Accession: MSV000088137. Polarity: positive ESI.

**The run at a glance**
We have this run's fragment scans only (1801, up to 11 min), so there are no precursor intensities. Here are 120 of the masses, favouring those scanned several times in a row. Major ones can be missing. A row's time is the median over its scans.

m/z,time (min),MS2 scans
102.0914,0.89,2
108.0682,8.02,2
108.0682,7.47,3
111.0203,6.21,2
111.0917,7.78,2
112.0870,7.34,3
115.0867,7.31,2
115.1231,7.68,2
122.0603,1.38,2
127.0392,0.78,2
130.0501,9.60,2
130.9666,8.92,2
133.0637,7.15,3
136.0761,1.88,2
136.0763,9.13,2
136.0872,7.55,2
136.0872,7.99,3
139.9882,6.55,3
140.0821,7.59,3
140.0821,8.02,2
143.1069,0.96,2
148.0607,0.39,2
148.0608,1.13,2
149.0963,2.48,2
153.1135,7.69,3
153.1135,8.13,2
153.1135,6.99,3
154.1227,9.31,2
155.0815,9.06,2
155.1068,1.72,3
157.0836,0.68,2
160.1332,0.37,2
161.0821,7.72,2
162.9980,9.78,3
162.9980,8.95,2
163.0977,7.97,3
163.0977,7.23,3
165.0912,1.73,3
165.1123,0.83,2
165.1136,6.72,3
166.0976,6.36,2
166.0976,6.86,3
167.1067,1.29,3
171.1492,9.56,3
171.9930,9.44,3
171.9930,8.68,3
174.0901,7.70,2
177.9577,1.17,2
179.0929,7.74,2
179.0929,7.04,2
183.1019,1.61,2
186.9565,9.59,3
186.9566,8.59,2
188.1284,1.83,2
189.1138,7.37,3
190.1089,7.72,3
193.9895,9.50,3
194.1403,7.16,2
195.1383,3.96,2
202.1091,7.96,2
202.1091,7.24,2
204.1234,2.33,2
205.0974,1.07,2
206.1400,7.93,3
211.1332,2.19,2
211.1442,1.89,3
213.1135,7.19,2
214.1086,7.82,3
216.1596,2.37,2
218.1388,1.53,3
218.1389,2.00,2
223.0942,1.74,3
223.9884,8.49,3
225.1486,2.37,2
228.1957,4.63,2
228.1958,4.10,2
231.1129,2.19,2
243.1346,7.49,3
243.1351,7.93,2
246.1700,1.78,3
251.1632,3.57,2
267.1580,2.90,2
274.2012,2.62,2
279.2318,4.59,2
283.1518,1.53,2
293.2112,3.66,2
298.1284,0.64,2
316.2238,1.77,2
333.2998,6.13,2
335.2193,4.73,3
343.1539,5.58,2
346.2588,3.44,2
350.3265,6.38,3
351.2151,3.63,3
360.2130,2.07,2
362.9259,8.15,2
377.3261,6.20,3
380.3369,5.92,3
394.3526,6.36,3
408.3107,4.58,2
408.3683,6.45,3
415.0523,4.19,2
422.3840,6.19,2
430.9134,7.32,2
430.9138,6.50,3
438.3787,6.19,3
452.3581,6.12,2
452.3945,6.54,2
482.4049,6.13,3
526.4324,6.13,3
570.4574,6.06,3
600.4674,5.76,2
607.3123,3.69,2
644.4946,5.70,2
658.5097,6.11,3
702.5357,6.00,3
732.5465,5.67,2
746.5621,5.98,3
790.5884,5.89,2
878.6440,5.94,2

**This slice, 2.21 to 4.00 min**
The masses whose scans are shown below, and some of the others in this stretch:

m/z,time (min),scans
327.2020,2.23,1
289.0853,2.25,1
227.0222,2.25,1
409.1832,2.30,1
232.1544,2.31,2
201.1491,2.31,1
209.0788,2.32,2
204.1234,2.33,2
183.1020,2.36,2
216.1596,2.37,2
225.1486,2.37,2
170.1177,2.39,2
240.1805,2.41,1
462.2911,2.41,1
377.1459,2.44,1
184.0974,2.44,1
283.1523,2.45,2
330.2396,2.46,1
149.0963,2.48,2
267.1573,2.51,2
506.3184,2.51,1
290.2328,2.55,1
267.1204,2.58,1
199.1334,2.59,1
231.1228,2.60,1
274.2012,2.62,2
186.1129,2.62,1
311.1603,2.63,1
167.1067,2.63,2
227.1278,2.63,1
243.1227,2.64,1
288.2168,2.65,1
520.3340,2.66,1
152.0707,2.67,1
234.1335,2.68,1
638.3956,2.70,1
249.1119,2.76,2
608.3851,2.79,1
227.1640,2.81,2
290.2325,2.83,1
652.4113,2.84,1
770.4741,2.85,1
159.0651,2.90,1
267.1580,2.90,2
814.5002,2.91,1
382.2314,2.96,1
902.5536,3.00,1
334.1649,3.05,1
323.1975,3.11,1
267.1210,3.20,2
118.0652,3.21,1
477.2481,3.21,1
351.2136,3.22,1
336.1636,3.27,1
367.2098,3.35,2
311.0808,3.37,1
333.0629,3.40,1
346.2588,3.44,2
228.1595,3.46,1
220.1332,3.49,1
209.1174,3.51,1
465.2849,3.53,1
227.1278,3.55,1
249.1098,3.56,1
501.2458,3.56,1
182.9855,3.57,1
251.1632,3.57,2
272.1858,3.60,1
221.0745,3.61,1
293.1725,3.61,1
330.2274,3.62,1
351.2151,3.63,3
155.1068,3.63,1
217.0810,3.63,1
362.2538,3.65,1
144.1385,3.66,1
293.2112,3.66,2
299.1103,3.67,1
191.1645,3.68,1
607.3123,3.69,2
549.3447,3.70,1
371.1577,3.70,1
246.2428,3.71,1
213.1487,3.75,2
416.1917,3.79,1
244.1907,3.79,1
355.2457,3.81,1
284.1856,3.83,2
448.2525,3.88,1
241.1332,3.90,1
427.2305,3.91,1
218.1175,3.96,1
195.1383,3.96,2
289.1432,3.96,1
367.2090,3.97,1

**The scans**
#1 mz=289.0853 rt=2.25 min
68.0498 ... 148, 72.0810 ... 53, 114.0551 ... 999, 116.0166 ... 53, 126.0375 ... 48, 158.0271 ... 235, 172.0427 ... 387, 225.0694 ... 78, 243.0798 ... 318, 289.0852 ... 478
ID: The ion is C11H17N2O5S+. Class: Carboxylic acids and derivatives.
Peak assignments: 68.0498 = C4H6N+; 72.0810 = C4H10N+; 114.0551 = C5H8NO2+ loss of C6H9NO3S; 116.0166 = C4H6NOS+ loss of C7H11NO4; 126.0375 = C6H8NS+ loss of C5H9NO5; 158.0271 = C6H8NO2S+ loss of C5H9NO3; 172.0427 = C7H10NO2S+ loss of C4H7NO3; 225.0694 = C10H13N2O2S+ loss of CH2O2 + H2O; 243.0798 = C10H15N2O3S+ loss of CH2O2; 289.0852 = C11H17N2O5S+ precursor

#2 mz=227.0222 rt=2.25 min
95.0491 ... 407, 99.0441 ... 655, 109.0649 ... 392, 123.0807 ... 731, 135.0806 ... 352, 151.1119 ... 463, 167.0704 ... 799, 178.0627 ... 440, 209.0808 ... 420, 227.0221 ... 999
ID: Fragments with one fitting formula: 99.0441 C5H7O2+, 95.0491 C6H7O+.

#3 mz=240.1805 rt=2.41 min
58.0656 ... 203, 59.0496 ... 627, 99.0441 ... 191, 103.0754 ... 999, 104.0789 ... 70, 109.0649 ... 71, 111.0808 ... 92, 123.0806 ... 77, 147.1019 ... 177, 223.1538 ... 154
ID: The ion is C10H26NO5+.
Peak assignments: 59.0496 = C3H7O+; 99.0441 = C5H7O2+; 103.0754 = C5H11O2+; 109.0649 = C7H9O+; 111.0808 = C7H11O+; 123.0806 = C8H11O+; 147.1019 = C7H15O3+; 223.1538 = C10H23O5+ loss of NH3

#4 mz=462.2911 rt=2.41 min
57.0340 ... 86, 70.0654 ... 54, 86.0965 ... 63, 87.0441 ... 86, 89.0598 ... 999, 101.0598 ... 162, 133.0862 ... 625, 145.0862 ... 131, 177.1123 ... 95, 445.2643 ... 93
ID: C19H44NO11+; most likely C19H40O11 as [M+NH4]+. No structure assigned. Class: Glycerolipids.
Structure candidates for C19H40O11 [M+NH4]+, most likely first: OCCOCCOCCOCCOCC(O)COCCOCCOCCOCCO (in silico): 0.06; OCCOCCOCCOCCOCCOCC(O)COCCOCCOCCO (in silico): 0.05; something else: 0.89
Peak assignments: 57.0340 = C3H5O+; 87.0441 = C4H7O2+; 89.0598 = C4H9O2+; 101.0598 = C5H9O2+; 133.0862 = C6H13O3+; 145.0862 = C7H13O3+; 177.1123 = C8H17O4+; 445.2643 = C19H41O11+ loss of NH3

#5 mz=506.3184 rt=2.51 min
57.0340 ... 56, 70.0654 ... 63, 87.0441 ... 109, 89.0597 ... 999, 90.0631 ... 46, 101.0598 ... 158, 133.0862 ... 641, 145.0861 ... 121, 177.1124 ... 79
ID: The ion is C21H48NO12+.
Peak assignments: 57.0340 = C3H5O+; 87.0441 = C4H7O2+; 89.0597 = C4H9O2+; 101.0598 = C5H9O2+; 133.0862 = C6H13O3+; 145.0861 = C7H13O3+; 177.1124 = C8H17O4+

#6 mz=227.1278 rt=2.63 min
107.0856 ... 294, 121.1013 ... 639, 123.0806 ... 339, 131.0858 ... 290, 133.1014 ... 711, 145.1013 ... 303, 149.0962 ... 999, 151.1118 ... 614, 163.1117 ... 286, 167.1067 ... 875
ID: Level 3: related to the [M+H]+ ion of Methyl jasmonate, CCC=CCC1C(=O)CCC1CC(=O)OC, with +O -CH2 (+1.9793 Da). That gives C12H18O4 ([M+H]+). Treat the relationship as a lead only.
Peak assignments: 107.0856 = C8H11+ loss of C4H8O4; 121.1013 = C9H13+ loss of C3H6O4; 123.0806 = C8H11O+ loss of C4H8O3; 131.0858 = C10H11+; 133.1014 = C10H13+ loss of C2H6O4; 149.0962 = C10H13O+ loss of C2H6O3; 151.1118 = C10H15O+ loss of C2H4O3; 163.1117 = C11H15O+ loss of CH2O2 + H2O; 167.1067 = C10H15O2+ loss of C2H4O2

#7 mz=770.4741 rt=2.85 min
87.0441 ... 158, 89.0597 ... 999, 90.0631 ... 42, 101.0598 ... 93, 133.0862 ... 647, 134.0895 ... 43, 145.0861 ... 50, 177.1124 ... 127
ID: C33H72NO18+; most likely C33H68O18 as [M+NH4]+. No structure assigned.
Structure candidates for C33H68O18 [M+NH4]+, most likely first: OCCOCCOCCOCCOCCOCC(COCCOCCOCCOCCOCCO)OCCOCCOCCOCCOCCO: 0.13; something else: 0.87
Peak assignments: 87.0441 = C4H7O2+; 89.0597 = C4H9O2+; 101.0598 = C5H9O2+; 133.0862 = C6H13O3+; 145.0861 = C7H13O3+; 177.1124 = C8H17O4+

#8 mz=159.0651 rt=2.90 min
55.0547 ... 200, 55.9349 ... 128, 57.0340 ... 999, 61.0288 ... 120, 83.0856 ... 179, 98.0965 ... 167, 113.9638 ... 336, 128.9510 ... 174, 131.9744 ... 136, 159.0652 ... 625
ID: The ion is C7H11O4+.
Structure candidates, most likely first: [(E)-3-acetyloxyprop-2-enyl] acetate, CC(=O)OC=CCOC(C)=O as [M+H]+: 0.08; 2-acetyloxyprop-1-enyl acetate, CC(=O)OC=C(C)OC(C)=O as [M+H]+: 0.07; Glyceryl diacetate, CC(=O)OCC(CO)OC(C)=O as [M+H-H2O]+: 0.05; something else: 0.80
Peak assignments: 55.0547 = C4H7+ loss of C3H4O4; 57.0340 = C3H5O+ loss of C4H6O3; 61.0288 = C2H5O2+ loss of C5H6O2; 159.0652 = C7H11O4+ precursor

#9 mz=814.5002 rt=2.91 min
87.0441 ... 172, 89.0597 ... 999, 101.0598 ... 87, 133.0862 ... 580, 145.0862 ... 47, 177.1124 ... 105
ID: C35H76NO19+; most likely C35H72O19 as [M+NH4]+. No structure assigned.
Structure candidates for C35H72O19 [M+NH4]+, most likely first: OCCOCCOCCOCCOCCOCCOCCOCCOCCOCCOCCOCCOCCOCCOCCOCCOCC(O)CO (in silico): 0.08; OCCOCCOCCOCCOCC(COCCOCCOCCO)(COCCOCCOCCOCCO)COCCOCCOCCOCCO: 0.05; something else: 0.87
Peak assignments: 87.0441 = C4H7O2+; 89.0597 = C4H9O2+; 101.0598 = C5H9O2+; 133.0862 = C6H13O3+; 145.0862 = C7H13O3+; 177.1124 = C8H17O4+

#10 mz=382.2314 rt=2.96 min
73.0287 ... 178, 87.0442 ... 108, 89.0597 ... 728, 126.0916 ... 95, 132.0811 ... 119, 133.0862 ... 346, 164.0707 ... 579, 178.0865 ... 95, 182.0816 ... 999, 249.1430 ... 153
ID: Fragments with one fitting formula: 133.0862 C6H13O3+, 132.0811 C9H10N+, 126.0916 C7H12NO+, 89.0597 C4H9O2+, 87.0442 C4H7O2+, 73.0287 C3H5O2+.

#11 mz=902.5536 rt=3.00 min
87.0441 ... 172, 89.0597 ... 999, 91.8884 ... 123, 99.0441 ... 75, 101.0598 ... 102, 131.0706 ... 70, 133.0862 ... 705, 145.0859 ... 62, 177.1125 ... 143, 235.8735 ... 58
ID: Tentative composition C39H84NO21+.
Peak assignments: 87.0441 = C4H7O2+; 89.0597 = C4H9O2+; 99.0441 = C5H7O2+; 101.0598 = C5H9O2+; 131.0706 = C6H11O3+; 133.0862 = C6H13O3+; 145.0859 = C7H13O3+; 177.1125 = C8H17O4+

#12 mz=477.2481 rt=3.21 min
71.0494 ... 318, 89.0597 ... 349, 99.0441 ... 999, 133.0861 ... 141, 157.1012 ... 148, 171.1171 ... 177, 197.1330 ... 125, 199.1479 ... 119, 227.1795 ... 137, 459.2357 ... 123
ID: The ion is C26H37O8+.
Peak assignments: 71.0494 = C4H7O+; 89.0597 = C4H9O2+; 99.0441 = C5H7O2+; 133.0861 = C6H13O3+; 157.1012 = C12H13+; 171.1171 = C13H15+; 197.1330 = C15H17+; 199.1479 = C15H19+; 227.1795 = C17H23+

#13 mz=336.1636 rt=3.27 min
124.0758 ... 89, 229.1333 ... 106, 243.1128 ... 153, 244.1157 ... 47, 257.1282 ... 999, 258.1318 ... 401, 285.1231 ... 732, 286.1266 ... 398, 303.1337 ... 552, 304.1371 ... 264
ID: Reads as metal adduct ion.

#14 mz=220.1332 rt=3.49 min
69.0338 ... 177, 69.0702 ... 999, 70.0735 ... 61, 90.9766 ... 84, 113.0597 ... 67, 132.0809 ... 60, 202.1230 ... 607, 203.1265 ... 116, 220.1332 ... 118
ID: C13H18NO2+; most likely C13H17NO2 as [M+H]+. No structure assigned.
Peak assignments: 69.0338 = C4H5O+ loss of C9H13NO; 69.0702 = C5H9+ loss of C8H9NO2; 113.0597 = C6H9O2+ loss of C7H9N; 132.0809 = C9H10N+ loss of C4H8O2; 202.1230 = C13H16NO+ loss of H2O; 220.1332 = C13H18NO2+ precursor

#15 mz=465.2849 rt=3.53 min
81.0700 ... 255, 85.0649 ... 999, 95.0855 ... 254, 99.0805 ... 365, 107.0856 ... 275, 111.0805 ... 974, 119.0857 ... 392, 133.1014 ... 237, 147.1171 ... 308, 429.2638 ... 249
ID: The ion is C26H41O7+.
Peak assignments: 81.0700 = C6H9+; 85.0649 = C5H9O+; 95.0855 = C7H11+; 99.0805 = C6H11O+; 107.0856 = C8H11+; 111.0805 = C7H11O+; 119.0857 = C9H11+; 133.1014 = C10H13+; 147.1171 = C11H15+; 429.2638 = C26H37O5+ loss of 2 H2O

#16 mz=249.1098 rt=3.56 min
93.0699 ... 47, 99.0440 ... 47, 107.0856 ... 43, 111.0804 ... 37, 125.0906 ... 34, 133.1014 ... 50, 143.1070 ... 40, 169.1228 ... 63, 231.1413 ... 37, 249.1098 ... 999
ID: C12H18NaO4+; most likely C12H18O4 as [M+Na]+. No structure assigned. This scan alone may not settle the call.
Peak assignments: 93.0699 = C7H9+ loss of C5H9NaO4; 99.0440 = C5H7O2+ loss of C7H11NaO2; 107.0856 = C8H11+ loss of C4H7NaO4; 111.0804 = C7H11O+ loss of C5H7NaO3; 133.1014 = C10H13+ loss of C2H5NaO4; 143.1070 = C8H15O2+ loss of C4H3NaO2; 169.1228 = C10H17O2+ loss of C2HNaO2; 249.1098 = C12H18NaO4+ precursor

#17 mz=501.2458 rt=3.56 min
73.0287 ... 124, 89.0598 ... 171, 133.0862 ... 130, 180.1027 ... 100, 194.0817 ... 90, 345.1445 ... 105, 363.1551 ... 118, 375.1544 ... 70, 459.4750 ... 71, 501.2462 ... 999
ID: Tentative composition C26H38NaO8+. This scan alone may not settle the call.

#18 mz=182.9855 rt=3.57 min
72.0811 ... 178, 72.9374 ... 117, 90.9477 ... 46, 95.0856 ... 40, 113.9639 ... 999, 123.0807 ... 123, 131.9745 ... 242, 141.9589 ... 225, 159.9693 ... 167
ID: Reads as inorganic or metal-containing ion.

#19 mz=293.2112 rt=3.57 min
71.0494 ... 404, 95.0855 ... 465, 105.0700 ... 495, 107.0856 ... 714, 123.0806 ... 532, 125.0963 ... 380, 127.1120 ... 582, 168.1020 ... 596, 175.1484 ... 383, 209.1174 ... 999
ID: C18H29O3+; most likely C18H28O3 as [M+H]+. No structure assigned.
Peak assignments: 71.0494 = C4H7O+; 95.0855 = C7H11+ loss of C11H18O3; 105.0700 = C8H9+ loss of C10H20O3; 107.0856 = C8H11+ loss of C10H18O3; 123.0806 = C8H11O+ loss of C10H18O2; 125.0963 = C8H13O+ loss of C10H16O2; 127.1120 = C8H15O+ loss of C10H14O2; 175.1484 = C13H19+ loss of C5H10O3; 209.1174 = C12H17O3+ loss of C6H12

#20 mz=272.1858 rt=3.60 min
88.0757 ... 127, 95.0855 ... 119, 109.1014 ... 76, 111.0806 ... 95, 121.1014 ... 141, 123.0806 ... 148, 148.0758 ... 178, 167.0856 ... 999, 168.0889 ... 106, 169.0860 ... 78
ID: Tentative composition C14H26NO4+. Some main peaks are unassigned, so the spectrum may be mixed.

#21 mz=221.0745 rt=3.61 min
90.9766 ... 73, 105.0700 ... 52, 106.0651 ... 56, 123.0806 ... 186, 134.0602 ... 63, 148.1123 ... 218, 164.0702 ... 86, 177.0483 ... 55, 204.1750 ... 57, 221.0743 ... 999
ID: Fragments with one fitting formula: 106.0651 C7H8N+, 105.0700 C8H9+.

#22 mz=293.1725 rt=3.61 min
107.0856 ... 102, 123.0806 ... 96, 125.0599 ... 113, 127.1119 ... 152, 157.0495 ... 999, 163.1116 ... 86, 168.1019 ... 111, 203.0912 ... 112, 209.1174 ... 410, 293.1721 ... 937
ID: Tentative composition C15H26NaO4+. This spectrum alone may not be enough to confirm it.
Peak assignments: 107.0856 = C8H11+ loss of C7H15NaO4; 123.0806 = C8H11O+ loss of C7H15NaO3; 125.0599 = C7H9O2+ loss of C8H17NaO2; 127.1119 = C8H15O+ loss of C7H11NaO3; 157.0495 = C7H9O4+ loss of C8H17Na; 163.1116 = C11H15O+; 209.1174 = C12H17O3+; 293.1721 = C15H26NaO4+ precursor

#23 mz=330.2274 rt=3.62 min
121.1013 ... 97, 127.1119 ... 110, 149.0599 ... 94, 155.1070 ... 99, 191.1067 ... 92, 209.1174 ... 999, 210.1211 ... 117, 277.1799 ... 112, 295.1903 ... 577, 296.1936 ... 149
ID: C17H32NO5+; most likely C17H28O5 as [M+NH4]+. No structure assigned. Some main peaks are unassigned, so the spectrum may be mixed.

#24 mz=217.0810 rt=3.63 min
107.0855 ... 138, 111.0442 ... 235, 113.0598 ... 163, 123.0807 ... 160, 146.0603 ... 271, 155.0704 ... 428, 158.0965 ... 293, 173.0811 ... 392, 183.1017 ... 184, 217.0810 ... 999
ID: Tentative composition C8H13N2O5+. This spectrum alone may not be enough to confirm it.

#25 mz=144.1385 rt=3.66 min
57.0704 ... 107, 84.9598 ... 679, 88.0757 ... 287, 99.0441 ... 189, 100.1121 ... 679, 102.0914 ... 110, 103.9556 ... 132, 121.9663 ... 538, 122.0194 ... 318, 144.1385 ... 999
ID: C8H18NO+; most likely C8H17NO as [M+H]+. No structure assigned.

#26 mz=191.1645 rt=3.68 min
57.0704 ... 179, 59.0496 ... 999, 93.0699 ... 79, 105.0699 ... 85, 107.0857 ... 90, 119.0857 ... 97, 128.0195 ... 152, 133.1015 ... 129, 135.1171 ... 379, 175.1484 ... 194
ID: C10H23O3+; most likely C10H22O3 as [M+H]+. No structure assigned. Class: Organooxygen compounds.
Structure candidates for C10H22O3 [M+H]+, most likely first: 1-(1-butoxypropan-2-yloxy)propan-2-ol, CCCCOCC(C)OCC(C)O: 0.17; something else: 0.83
Peak assignments: 57.0704 = C4H9+ loss of C6H14O3; 59.0496 = C3H7O+ loss of C7H16O2; 93.0699 = C7H9+; 107.0857 = C8H11+

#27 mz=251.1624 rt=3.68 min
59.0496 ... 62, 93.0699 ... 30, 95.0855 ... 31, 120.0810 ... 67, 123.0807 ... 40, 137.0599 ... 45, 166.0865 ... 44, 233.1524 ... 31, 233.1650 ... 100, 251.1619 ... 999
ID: Losses from the precursor: H2O to 233.1524. Fragments with one fitting formula: 95.0855 C7H11+, 93.0699 C7H9+, 59.0496 C3H7O+.

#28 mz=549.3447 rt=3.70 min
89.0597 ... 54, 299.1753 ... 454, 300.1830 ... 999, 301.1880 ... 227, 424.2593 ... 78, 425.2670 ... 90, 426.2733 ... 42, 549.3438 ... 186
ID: C32H45N4O4+; most likely C32H44N4O4 as [M+H]+. No structure assigned. Class: Tetrapyrroles and derivatives. This scan alone may not settle the call.
Peak assignments: 299.1753 = C18H23N2O2+; 300.1830 = C18H24N2O2+•; 424.2593 = C25H34N3O3+ loss of C7H11NO; 549.3438 = C32H45N4O4+ precursor

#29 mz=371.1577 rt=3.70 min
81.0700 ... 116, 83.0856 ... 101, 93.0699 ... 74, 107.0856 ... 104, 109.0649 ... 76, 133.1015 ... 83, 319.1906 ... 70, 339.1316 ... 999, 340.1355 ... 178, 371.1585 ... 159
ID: C18H24N2NaO5+; most likely C18H24N2O5 as [M+Na]+. No structure assigned. This ion alone may not settle the call.
Peak assignments: 81.0700 = C6H9+; 83.0856 = C6H11+; 93.0699 = C7H9+; 107.0856 = C8H11+; 109.0649 = C7H9O+; 133.1015 = C10H13+; 339.1316 = C17H20N2NaO4+ loss of CH4O; 371.1585 = C18H24N2NaO5+ precursor

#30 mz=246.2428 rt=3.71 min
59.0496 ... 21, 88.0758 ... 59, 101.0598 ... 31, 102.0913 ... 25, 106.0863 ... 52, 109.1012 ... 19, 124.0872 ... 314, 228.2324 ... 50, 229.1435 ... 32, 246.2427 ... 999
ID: The ion is C14H32NO2+.

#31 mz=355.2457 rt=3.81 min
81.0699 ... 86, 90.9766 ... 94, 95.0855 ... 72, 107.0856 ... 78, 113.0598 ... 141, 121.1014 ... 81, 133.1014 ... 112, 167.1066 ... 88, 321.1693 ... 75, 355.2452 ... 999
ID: C18H36NaO5+; most likely C18H36O5 as [M+Na]+. No structure assigned. Class: Fatty Acyls. This ion alone may not settle the call.
Peak assignments: 81.0699 = C6H9+; 95.0855 = C7H11+; 107.0856 = C8H11+; 113.0598 = C6H9O2+; 121.1014 = C9H13+; 133.1014 = C10H13+; 167.1066 = C10H15O2+; 355.2452 = C18H36NaO5+ precursor

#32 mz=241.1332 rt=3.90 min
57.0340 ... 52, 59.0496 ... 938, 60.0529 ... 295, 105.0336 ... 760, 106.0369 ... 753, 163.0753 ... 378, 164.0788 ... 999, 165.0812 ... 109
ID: Tentative composition C13H19O4+. The selected precursor is its M+2 isotope peak.

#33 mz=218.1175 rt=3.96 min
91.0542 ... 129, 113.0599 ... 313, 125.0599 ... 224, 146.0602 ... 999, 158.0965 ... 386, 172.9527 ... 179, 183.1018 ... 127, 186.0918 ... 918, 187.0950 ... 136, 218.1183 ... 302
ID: Tentative composition C13H16NO2+. This spectrum alone may not be enough to confirm it.
Peak assignments: 91.0542 = C7H7+ loss of C6H9NO2; 113.0599 = C6H9O2+ loss of C7H7N; 125.0599 = C7H9O2+ loss of C6H7N; 146.0602 = C9H8NO+ loss of C4H8O; 158.0965 = C11H12N+ loss of C2H4O2; 186.0918 = C12H12NO+ loss of CH4O; 218.1183 = C13H16NO2+ precursor

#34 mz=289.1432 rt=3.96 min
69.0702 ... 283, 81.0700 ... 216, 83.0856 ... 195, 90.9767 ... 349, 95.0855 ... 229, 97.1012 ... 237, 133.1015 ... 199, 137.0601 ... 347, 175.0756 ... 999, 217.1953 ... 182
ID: The ion is C17H21O4+.
Peak assignments: 69.0702 = C5H9+; 81.0700 = C6H9+; 83.0856 = C6H11+; 95.0855 = C7H11+ loss of C10H10O4; 97.1012 = C7H13+ loss of C10H8O4; 133.1015 = C10H13+ loss of C7H8O4; 137.0601 = C8H9O2+ loss of C9H12O2; 175.0756 = C11H11O2+ loss of C6H10O2

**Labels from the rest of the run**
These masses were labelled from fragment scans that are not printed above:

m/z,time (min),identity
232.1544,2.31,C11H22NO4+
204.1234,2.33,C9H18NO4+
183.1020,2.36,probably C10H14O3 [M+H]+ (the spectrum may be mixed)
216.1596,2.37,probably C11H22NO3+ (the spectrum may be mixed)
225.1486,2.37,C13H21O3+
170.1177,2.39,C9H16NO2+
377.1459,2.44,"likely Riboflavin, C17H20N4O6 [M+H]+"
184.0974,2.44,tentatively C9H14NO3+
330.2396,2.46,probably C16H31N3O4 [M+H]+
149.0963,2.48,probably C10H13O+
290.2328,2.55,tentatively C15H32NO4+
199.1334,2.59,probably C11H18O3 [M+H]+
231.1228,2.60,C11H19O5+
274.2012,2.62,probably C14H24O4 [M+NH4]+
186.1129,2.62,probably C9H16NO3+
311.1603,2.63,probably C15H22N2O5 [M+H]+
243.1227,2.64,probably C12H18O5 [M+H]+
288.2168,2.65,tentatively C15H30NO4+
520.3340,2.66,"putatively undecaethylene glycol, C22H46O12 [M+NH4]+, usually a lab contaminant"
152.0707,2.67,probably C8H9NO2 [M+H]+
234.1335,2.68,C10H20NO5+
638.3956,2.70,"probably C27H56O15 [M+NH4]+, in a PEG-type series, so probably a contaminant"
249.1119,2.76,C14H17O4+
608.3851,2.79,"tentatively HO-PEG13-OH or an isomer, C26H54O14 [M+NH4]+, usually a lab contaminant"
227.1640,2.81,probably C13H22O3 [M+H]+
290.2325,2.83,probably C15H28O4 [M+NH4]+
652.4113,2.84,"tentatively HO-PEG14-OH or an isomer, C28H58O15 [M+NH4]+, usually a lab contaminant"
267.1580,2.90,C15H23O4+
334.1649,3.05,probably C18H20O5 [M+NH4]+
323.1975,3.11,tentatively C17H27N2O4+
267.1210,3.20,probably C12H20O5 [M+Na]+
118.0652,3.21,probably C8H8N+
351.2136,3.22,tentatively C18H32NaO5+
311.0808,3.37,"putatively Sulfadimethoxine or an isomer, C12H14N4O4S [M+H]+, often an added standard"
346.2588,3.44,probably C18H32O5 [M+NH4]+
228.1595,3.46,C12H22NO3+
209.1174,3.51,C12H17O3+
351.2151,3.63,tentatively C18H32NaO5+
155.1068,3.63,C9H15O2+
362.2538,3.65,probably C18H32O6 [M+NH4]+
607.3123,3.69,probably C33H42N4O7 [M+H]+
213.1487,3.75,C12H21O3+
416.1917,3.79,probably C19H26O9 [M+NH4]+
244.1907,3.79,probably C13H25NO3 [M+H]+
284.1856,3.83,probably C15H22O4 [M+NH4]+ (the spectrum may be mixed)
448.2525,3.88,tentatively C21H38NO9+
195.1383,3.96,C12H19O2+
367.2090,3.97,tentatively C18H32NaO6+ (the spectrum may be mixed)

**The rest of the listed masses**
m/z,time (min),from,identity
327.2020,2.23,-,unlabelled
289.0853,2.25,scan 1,C11H17N2O5S+
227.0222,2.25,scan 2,unlabelled
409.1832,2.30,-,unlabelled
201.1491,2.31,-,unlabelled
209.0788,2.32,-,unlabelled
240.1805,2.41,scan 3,C10H26NO5+
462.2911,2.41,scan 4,"probably C19H40O11 [M+NH4]+, in a PEG-type series, so probably a contaminant"
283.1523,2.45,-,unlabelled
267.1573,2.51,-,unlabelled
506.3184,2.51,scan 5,"C21H48NO12+, in a PEG-type series, so probably a contaminant"
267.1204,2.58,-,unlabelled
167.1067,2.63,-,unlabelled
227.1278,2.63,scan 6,probably C12H18O4 [M+H]+
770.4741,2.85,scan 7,"probably C33H68O18 [M+NH4]+, in a PEG-type series, so probably a contaminant"
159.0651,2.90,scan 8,C7H11O4+
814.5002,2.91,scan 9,"probably C35H72O19 [M+NH4]+, in a PEG-type series, so probably a contaminant"
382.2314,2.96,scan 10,unlabelled
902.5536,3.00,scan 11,tentatively C39H84NO21+
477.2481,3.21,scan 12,C26H37O8+
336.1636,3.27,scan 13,probably a metal adduct ion
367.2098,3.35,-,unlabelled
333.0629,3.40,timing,"probably [M+Na]+ of the molecule that gives 311.0808 (putatively Sulfadimethoxine or an isomer), often an added standard"
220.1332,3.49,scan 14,probably C13H17NO2 [M+H]+
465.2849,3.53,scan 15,C26H41O7+
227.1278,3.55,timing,probably [M+H]+ of the molecule that gives 249.1098 (C12H18O4)
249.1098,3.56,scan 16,probably C12H18O4 [M+Na]+
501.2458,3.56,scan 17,tentatively C26H38NaO8+
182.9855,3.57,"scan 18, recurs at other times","probably an inorganic or metal-containing ion (perhaps background, or a peak's tail)"
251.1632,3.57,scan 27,unlabelled
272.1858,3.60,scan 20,tentatively C14H26NO4+ (the spectrum may be mixed)
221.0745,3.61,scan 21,unlabelled
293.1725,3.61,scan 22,tentatively C15H26NaO4+
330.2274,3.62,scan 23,probably C17H28O5 [M+NH4]+ (the spectrum may be mixed)
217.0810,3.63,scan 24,tentatively C8H13N2O5+
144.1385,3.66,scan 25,probably C8H17NO [M+H]+
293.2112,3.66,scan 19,probably C18H28O3 [M+H]+
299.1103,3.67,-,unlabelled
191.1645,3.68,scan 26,probably C10H22O3 [M+H]+
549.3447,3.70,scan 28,probably C32H44N4O4 [M+H]+
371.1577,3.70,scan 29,probably C18H24N2O5 [M+Na]+
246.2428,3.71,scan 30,probably C14H32NO2+
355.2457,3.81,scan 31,probably C18H36O5 [M+Na]+
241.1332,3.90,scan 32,perhaps an isotope peak of C13H19O4+
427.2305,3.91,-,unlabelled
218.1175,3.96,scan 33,tentatively C13H16NO2+
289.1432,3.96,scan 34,C17H21O4+

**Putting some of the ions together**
- At 3.37 min, 2 masses probably come from one molecule, putatively Sulfadimethoxine or an isomer (C12H14N4O4S), often an added standard: 311.0808 [M+H]+ and 333.0629 [M+Na]+.
- At 3.56 min, 2 masses probably come from one molecule, C12H18O4: 249.1098 [M+Na]+ and 227.1278 [M+H]+.